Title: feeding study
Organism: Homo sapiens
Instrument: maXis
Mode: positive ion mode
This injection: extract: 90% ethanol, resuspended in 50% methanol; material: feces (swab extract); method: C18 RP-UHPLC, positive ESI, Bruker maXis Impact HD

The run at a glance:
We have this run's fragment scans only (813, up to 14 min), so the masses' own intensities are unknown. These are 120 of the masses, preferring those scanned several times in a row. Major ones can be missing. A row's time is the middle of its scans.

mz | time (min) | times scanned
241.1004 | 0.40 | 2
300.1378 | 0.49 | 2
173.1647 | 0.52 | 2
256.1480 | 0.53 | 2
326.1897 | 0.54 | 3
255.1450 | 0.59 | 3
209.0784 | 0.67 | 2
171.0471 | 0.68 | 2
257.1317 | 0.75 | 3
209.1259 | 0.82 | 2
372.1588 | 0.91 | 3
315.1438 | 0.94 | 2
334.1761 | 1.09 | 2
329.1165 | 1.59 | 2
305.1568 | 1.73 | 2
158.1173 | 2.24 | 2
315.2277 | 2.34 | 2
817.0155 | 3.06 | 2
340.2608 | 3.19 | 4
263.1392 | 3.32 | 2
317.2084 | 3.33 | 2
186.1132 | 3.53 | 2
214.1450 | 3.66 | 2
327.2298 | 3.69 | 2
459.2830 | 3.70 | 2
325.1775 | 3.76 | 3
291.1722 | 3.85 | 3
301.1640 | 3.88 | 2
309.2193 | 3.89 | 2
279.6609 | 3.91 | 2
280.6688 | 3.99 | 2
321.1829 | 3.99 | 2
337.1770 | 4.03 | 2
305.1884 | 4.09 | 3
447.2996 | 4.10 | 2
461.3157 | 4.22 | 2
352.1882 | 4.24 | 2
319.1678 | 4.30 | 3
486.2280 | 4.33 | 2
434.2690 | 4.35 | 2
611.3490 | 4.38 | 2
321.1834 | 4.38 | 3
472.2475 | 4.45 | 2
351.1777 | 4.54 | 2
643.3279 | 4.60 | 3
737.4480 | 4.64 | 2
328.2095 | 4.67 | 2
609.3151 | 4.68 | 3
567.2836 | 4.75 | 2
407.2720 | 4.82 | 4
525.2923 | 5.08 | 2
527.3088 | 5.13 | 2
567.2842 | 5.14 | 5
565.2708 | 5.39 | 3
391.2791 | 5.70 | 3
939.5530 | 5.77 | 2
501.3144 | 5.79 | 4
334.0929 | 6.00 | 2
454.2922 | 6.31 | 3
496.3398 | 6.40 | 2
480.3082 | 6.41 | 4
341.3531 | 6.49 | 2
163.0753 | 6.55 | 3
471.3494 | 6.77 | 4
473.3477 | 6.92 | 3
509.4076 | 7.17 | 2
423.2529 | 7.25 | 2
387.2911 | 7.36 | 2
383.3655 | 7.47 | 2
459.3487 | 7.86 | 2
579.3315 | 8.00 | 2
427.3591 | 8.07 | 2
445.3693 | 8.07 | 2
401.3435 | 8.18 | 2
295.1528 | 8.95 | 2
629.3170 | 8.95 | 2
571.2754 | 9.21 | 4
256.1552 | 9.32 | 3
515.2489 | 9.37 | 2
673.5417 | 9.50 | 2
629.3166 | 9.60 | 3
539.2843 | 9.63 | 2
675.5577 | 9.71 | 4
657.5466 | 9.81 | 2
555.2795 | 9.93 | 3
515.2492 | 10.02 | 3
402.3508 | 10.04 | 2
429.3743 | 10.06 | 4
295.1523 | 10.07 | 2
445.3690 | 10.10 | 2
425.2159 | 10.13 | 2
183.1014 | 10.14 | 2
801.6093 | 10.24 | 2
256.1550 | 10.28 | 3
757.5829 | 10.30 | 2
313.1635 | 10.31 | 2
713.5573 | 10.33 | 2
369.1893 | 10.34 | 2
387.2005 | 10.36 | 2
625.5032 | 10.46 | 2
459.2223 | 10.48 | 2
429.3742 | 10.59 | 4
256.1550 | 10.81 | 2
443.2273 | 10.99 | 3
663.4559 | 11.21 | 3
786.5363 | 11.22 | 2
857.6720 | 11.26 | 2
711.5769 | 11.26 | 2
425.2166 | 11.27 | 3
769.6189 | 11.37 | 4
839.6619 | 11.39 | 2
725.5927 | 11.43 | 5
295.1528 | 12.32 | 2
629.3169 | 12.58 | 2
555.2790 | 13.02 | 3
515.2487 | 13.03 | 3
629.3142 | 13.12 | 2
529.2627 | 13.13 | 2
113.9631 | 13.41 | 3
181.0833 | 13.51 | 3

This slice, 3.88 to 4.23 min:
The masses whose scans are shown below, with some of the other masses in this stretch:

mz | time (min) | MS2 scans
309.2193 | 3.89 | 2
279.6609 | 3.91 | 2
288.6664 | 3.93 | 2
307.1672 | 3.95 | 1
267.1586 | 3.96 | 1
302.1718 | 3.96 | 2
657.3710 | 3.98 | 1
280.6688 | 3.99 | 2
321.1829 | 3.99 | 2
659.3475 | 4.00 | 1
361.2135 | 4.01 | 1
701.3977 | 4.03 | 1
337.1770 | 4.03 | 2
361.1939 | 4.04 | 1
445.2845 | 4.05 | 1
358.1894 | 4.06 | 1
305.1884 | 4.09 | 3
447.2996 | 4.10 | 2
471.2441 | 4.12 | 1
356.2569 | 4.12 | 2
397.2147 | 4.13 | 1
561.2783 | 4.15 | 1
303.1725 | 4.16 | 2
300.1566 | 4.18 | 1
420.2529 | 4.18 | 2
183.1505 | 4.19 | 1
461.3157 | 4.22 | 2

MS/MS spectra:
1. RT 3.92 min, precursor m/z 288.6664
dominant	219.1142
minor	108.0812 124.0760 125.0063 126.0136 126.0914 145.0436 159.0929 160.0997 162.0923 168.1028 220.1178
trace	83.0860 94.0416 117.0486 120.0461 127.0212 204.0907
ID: Small ions: 83.0860 C6H11+. No confident formula. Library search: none.

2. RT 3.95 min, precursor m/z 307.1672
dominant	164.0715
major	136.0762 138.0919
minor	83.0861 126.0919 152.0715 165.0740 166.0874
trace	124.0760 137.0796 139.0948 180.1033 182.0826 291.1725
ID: The ion is C16H23N2O4+.
Fragment ions:
- m/z 180.1033 C10H14NO2+
- m/z 166.0874 C9H12NO2+
- m/z 164.0715 C9H10NO2+
- m/z 152.0715 C8H10NO2+
- m/z 138.0919 C8H12NO+
- m/z 136.0762 C8H10NO+
- m/z 126.0919 C7H12NO+
- m/z 124.0760 C7H10NO+
- m/z 83.0861 C6H11+

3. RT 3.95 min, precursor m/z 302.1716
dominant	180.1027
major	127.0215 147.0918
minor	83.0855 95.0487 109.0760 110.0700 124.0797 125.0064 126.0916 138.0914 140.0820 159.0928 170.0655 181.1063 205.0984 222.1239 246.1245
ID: Best ion formula, uncertain: C13H24N3O5+. This spectrum alone may not be enough to confirm it.
Fragment ions:
- m/z 222.1239 C11H16N3O2+
- m/z 205.0984 C11H13N2O2+
- m/z 180.1027 C10H14NO2+
- m/z 159.0928 C10H11N2+
- m/z 147.0918 C9H11N2+
- m/z 140.0820 C6H10N3O+
- m/z 138.0914 C8H12NO+
- m/z 126.0916 C7H12NO+
- m/z 110.0700 C5H8N3+
- m/z 109.0760 C6H9N2+
- m/z 95.0487 C6H7O+
- m/z 83.0855 C6H11+

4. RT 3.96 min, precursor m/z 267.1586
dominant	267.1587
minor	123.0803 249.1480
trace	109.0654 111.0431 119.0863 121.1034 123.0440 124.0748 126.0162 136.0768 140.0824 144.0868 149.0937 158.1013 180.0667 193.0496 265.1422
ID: Best ion formula, uncertain: C15H23O4+.
Fragment ions:
- m/z 267.1587 C15H23O4+ (precursor)
- m/z 249.1480 C15H21O3+
- m/z 119.0863 C9H11+
- m/z 111.0431 C6H7O2+
- m/z 109.0654 C7H9O+

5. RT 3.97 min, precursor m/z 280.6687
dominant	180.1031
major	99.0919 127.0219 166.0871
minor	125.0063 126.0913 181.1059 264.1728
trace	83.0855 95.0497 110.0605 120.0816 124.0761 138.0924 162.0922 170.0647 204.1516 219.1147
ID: No confident formula. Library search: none.

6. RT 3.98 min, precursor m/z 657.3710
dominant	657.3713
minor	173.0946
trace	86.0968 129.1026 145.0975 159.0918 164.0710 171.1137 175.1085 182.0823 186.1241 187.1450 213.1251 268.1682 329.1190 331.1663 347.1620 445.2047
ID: Small ions: 86.0968 C5H12N+. No confident formula. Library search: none.

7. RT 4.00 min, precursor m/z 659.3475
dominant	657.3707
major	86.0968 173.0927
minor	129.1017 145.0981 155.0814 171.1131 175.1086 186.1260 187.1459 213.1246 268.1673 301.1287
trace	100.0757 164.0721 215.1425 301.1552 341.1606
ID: Small ions: 86.0968 C5H12N+. No confident formula. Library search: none.

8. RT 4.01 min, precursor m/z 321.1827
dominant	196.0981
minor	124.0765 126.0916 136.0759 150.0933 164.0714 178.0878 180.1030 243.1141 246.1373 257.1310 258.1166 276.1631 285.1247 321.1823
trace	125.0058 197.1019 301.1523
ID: Best ion formula, uncertain: C17H25N2O4+. This spectrum alone may not be enough to confirm it.
Fragment ions:
- m/z 321.1823 C17H25N2O4+ (precursor)
- m/z 257.1310 C15H17N2O2+
- m/z 243.1141 C14H15N2O2+
- m/z 196.0981 C10H14NO3+
- m/z 180.1030 C10H14NO2+
- m/z 178.0878 C10H12NO2+
- m/z 164.0714 C9H10NO2+
- m/z 136.0759 C8H10NO+
- m/z 126.0916 C7H12NO+
- m/z 124.0765 C7H10NO+

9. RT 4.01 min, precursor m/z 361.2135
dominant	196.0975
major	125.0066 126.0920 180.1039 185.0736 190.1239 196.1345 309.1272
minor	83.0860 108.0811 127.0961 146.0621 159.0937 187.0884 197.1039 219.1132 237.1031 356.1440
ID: Best ion formula, uncertain: C20H29N2O4+. This ion alone may not settle the call.
Fragment ions:
- m/z 219.1132 C12H15N2O2+
- m/z 196.1345 C11H18NO2+
- m/z 196.0975 C10H14NO3+
- m/z 190.1239 C12H16NO+
- m/z 187.0884 C11H11N2O+
- m/z 180.1039 C10H14NO2+
- m/z 126.0920 C7H12NO+
- m/z 108.0811 C7H10N+
- m/z 83.0860 C6H11+

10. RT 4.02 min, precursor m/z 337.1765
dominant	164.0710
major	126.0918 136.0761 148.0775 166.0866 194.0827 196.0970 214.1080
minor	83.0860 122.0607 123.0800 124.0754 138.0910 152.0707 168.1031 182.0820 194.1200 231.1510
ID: Best ion formula, uncertain: C17H25N2O5+.
Fragment ions:
- m/z 231.1510 C14H19N2O+
- m/z 214.1080 C10H16NO4+
- m/z 196.0970 C10H14NO3+
- m/z 194.0827 C10H12NO3+
- m/z 182.0820 C9H12NO3+
- m/z 168.1031 C9H14NO2+
- m/z 166.0866 C9H12NO2+
- m/z 164.0710 C9H10NO2+
- m/z 152.0707 C8H10NO2+
- m/z 148.0775 C9H10NO+
- m/z 138.0910 C8H12NO+
- m/z 136.0761 C8H10NO+
- m/z 126.0918 C7H12NO+
- m/z 124.0754 C7H10NO+
- m/z 122.0607 C7H8NO+
- m/z 83.0860 C6H11+

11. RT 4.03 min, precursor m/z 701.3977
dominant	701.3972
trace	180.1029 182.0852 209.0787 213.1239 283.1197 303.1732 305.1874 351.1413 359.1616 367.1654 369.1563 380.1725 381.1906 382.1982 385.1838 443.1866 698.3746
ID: Tentatively HO-PEG15-OH, OCCOCCOCCOCCOCCOCCOCCOCCOCCOCCOCCOCCOCCOCCOCCO or a related isomer (C30H62O16, [M+Na]+). This ion alone may not settle the call.
Fragment ions:
- m/z 701.3972 C30H62NaO16+ (precursor)
- m/z 369.1563 C18H25O8+
- m/z 283.1197 C14H19O6+

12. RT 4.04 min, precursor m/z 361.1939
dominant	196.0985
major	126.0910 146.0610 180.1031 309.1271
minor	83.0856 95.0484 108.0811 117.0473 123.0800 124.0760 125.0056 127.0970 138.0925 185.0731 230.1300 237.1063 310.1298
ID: Small ions: 83.0856 C6H11+. No confident formula. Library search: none.

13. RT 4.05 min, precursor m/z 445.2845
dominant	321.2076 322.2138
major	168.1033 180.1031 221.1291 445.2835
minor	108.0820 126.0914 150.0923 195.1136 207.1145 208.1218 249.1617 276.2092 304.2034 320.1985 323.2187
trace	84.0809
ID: Small ions: 108.0820 C7H10N+, 84.0809 C5H10N+. Candidate ion formulas, none certain: C22H42N2O5P+ 0.11. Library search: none.

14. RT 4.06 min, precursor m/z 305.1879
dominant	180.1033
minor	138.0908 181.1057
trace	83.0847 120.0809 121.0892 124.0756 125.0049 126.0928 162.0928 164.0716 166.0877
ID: The ion is C17H25N2O3+. A better scan would help confirm this.
Fragment ions:
- m/z 180.1033 C10H14NO2+
- m/z 166.0877 C9H12NO2+
- m/z 138.0908 C8H12NO+
- m/z 126.0928 C7H12NO+
- m/z 124.0756 C7H10NO+
- m/z 120.0809 C8H10N+
- m/z 83.0847 C6H11+

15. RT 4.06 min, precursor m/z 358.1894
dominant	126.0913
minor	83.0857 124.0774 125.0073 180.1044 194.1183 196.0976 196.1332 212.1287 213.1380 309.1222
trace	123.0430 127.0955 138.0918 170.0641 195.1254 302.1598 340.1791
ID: Neutral losses: C6H10O4 to 212.1287, C6H10O5 to 196.1332. Candidate ion formulas, none certain: C17H28NO7+ 0.73. If C17H28NO7+: peaks explained: 340.1791 C17H26NO6+, 302.1598 C14H24NO6+, 212.1287 C11H18NO3+, 196.1332 C11H18NO2+, 196.0976 C10H14NO3+, 194.1183 C11H16NO2+, 170.0641 C4H12NO6+, 138.0918 C8H12NO+, 126.0913 C7H12NO+, 124.0774 C7H10NO+, 83.0857 C6H11+. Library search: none.

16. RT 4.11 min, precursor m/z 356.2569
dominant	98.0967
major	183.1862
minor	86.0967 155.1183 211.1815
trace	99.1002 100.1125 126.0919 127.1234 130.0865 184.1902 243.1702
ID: Best ion formula, uncertain: C18H34N3O4+.
Fragment ions:
- m/z 211.1815 C12H23N2O+
- m/z 183.1862 C11H23N2+
- m/z 155.1183 C8H15N2O+
- m/z 127.1234 C7H15N2+
- m/z 126.0919 C7H12NO+
- m/z 100.1125 C6H14N+
- m/z 98.0967 C6H12N+
- m/z 86.0967 C5H12N+

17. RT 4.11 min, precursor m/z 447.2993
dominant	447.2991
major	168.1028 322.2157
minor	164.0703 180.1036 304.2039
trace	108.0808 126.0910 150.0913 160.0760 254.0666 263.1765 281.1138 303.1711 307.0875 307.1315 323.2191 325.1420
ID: Best ion formula, uncertain: C24H39N4O4+. A better scan would help confirm this.
Fragment ions:
- m/z 447.2991 C24H39N4O4+ (precursor)
- m/z 263.1765 C15H23N2O2+
- m/z 180.1036 C10H14NO2+
- m/z 168.1028 C9H14NO2+
- m/z 164.0703 C9H10NO2+
- m/z 160.0760 C10H10NO+
- m/z 150.0913 C9H12NO+
- m/z 126.0910 C7H12NO+
- m/z 108.0808 C7H10N+

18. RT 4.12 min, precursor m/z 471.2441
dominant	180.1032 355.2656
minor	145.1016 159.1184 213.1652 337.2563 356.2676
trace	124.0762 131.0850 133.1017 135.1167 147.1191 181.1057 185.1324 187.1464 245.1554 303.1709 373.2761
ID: C24H39O7S+; most likely C24H38O7S as [M+H]+. No structure assigned. Likely class: Steroids and steroid derivatives.
Fragment ions:
- m/z 373.2761 C24H37O3+
- m/z 355.2656 C21H39O2S+
- m/z 303.1709 C22H23O+
- m/z 187.1464 C14H19+
- m/z 185.1324 C14H17+
- m/z 147.1191 C8H19S+
- m/z 145.1016 C11H13+
- m/z 135.1167 C10H15+
- m/z 133.1017 C10H13+
- m/z 131.0850 C10H11+

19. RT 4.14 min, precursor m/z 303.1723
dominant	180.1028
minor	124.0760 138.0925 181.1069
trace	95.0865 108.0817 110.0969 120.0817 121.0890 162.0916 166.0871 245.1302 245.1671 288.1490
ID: Best ion formula, uncertain: C17H23N2O3+.
Fragment ions:
- m/z 245.1671 C15H21N2O+
- m/z 180.1028 C10H14NO2+
- m/z 162.0916 C10H12NO+
- m/z 138.0925 C8H12NO+
- m/z 124.0760 C7H10NO+
- m/z 120.0817 C8H10N+

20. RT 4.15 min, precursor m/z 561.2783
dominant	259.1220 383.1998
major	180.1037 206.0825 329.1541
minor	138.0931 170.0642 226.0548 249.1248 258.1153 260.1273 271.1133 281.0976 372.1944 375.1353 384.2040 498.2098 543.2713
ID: Small ions: 138.0931 C8H12NO+. Candidate ion formulas, none certain: C24H41N4O11+ 0.18; C29H41N2O9+ 0.08. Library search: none.

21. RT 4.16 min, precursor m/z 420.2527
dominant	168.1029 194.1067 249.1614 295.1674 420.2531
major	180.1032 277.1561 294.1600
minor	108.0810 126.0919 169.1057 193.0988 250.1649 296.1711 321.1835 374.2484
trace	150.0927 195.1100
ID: Best ion formula, uncertain: C22H34N3O5+.
Fragment ions:
- m/z 420.2531 C22H34N3O5+ (precursor)
- m/z 180.1032 C10H14NO2+
- m/z 168.1029 C9H14NO2+
- m/z 150.0927 C9H12NO+
- m/z 126.0919 C7H12NO+
- m/z 108.0810 C7H10N+

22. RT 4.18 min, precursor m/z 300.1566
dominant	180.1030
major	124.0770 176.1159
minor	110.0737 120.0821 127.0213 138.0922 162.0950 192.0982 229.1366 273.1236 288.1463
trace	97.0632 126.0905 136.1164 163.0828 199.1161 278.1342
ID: Candidate ion formulas, none certain: C13H22N3O5+ 0.13. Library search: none.

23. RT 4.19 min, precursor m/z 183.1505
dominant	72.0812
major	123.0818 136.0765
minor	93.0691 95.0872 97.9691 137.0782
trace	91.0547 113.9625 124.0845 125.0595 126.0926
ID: The ion is C10H19N2O+. A better scan would help confirm this.
Fragment ions:
- m/z 126.0926 C7H12NO+
- m/z 95.0872 C7H11+
- m/z 93.0691 C7H9+
- m/z 91.0547 C7H7+
- m/z 72.0812 C4H10N+

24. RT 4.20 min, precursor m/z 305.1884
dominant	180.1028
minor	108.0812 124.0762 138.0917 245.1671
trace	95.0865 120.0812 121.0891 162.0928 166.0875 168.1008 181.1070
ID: The ion is C17H25N2O3+.
Fragment ions:
- m/z 245.1671 C15H21N2O+
- m/z 180.1028 C10H14NO2+
- m/z 166.0875 C9H12NO2+
- m/z 162.0928 C10H12NO+
- m/z 138.0917 C8H12NO+
- m/z 124.0762 C7H10NO+
- m/z 120.0812 C8H10N+
- m/z 108.0812 C7H10N+
- m/z 95.0865 C7H11+

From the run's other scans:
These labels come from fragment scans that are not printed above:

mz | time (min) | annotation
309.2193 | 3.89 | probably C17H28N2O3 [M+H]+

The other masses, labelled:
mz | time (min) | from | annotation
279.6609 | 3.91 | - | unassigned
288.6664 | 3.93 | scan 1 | unassigned
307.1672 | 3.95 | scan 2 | C16H23N2O4+
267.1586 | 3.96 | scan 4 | tentatively C15H23O4+
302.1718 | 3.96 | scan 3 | tentatively C13H24N3O5+
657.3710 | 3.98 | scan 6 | unassigned
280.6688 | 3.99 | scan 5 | unassigned
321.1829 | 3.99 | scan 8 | tentatively C17H25N2O4+
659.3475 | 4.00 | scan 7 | unassigned
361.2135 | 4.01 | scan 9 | tentatively C20H29N2O4+
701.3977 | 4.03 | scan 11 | tentatively HO-PEG15-OH or an isomer, C30H62O16 [M+Na]+, usually a lab contaminant
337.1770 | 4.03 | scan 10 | tentatively C17H25N2O5+
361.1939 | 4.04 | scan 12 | unassigned
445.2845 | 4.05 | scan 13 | unassigned
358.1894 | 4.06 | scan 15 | unassigned
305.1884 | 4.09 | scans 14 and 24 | probably C17H25N2O3+
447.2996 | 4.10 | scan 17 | tentatively C24H39N4O4+
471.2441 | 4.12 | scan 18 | probably C24H38O7S [M+H]+
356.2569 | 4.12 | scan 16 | tentatively C18H34N3O4+
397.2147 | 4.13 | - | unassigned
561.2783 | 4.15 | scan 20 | unassigned
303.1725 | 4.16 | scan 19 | tentatively C17H23N2O3+
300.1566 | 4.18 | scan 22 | unassigned
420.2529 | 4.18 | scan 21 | tentatively C22H34N3O5+
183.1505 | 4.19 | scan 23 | probably C10H19N2O+
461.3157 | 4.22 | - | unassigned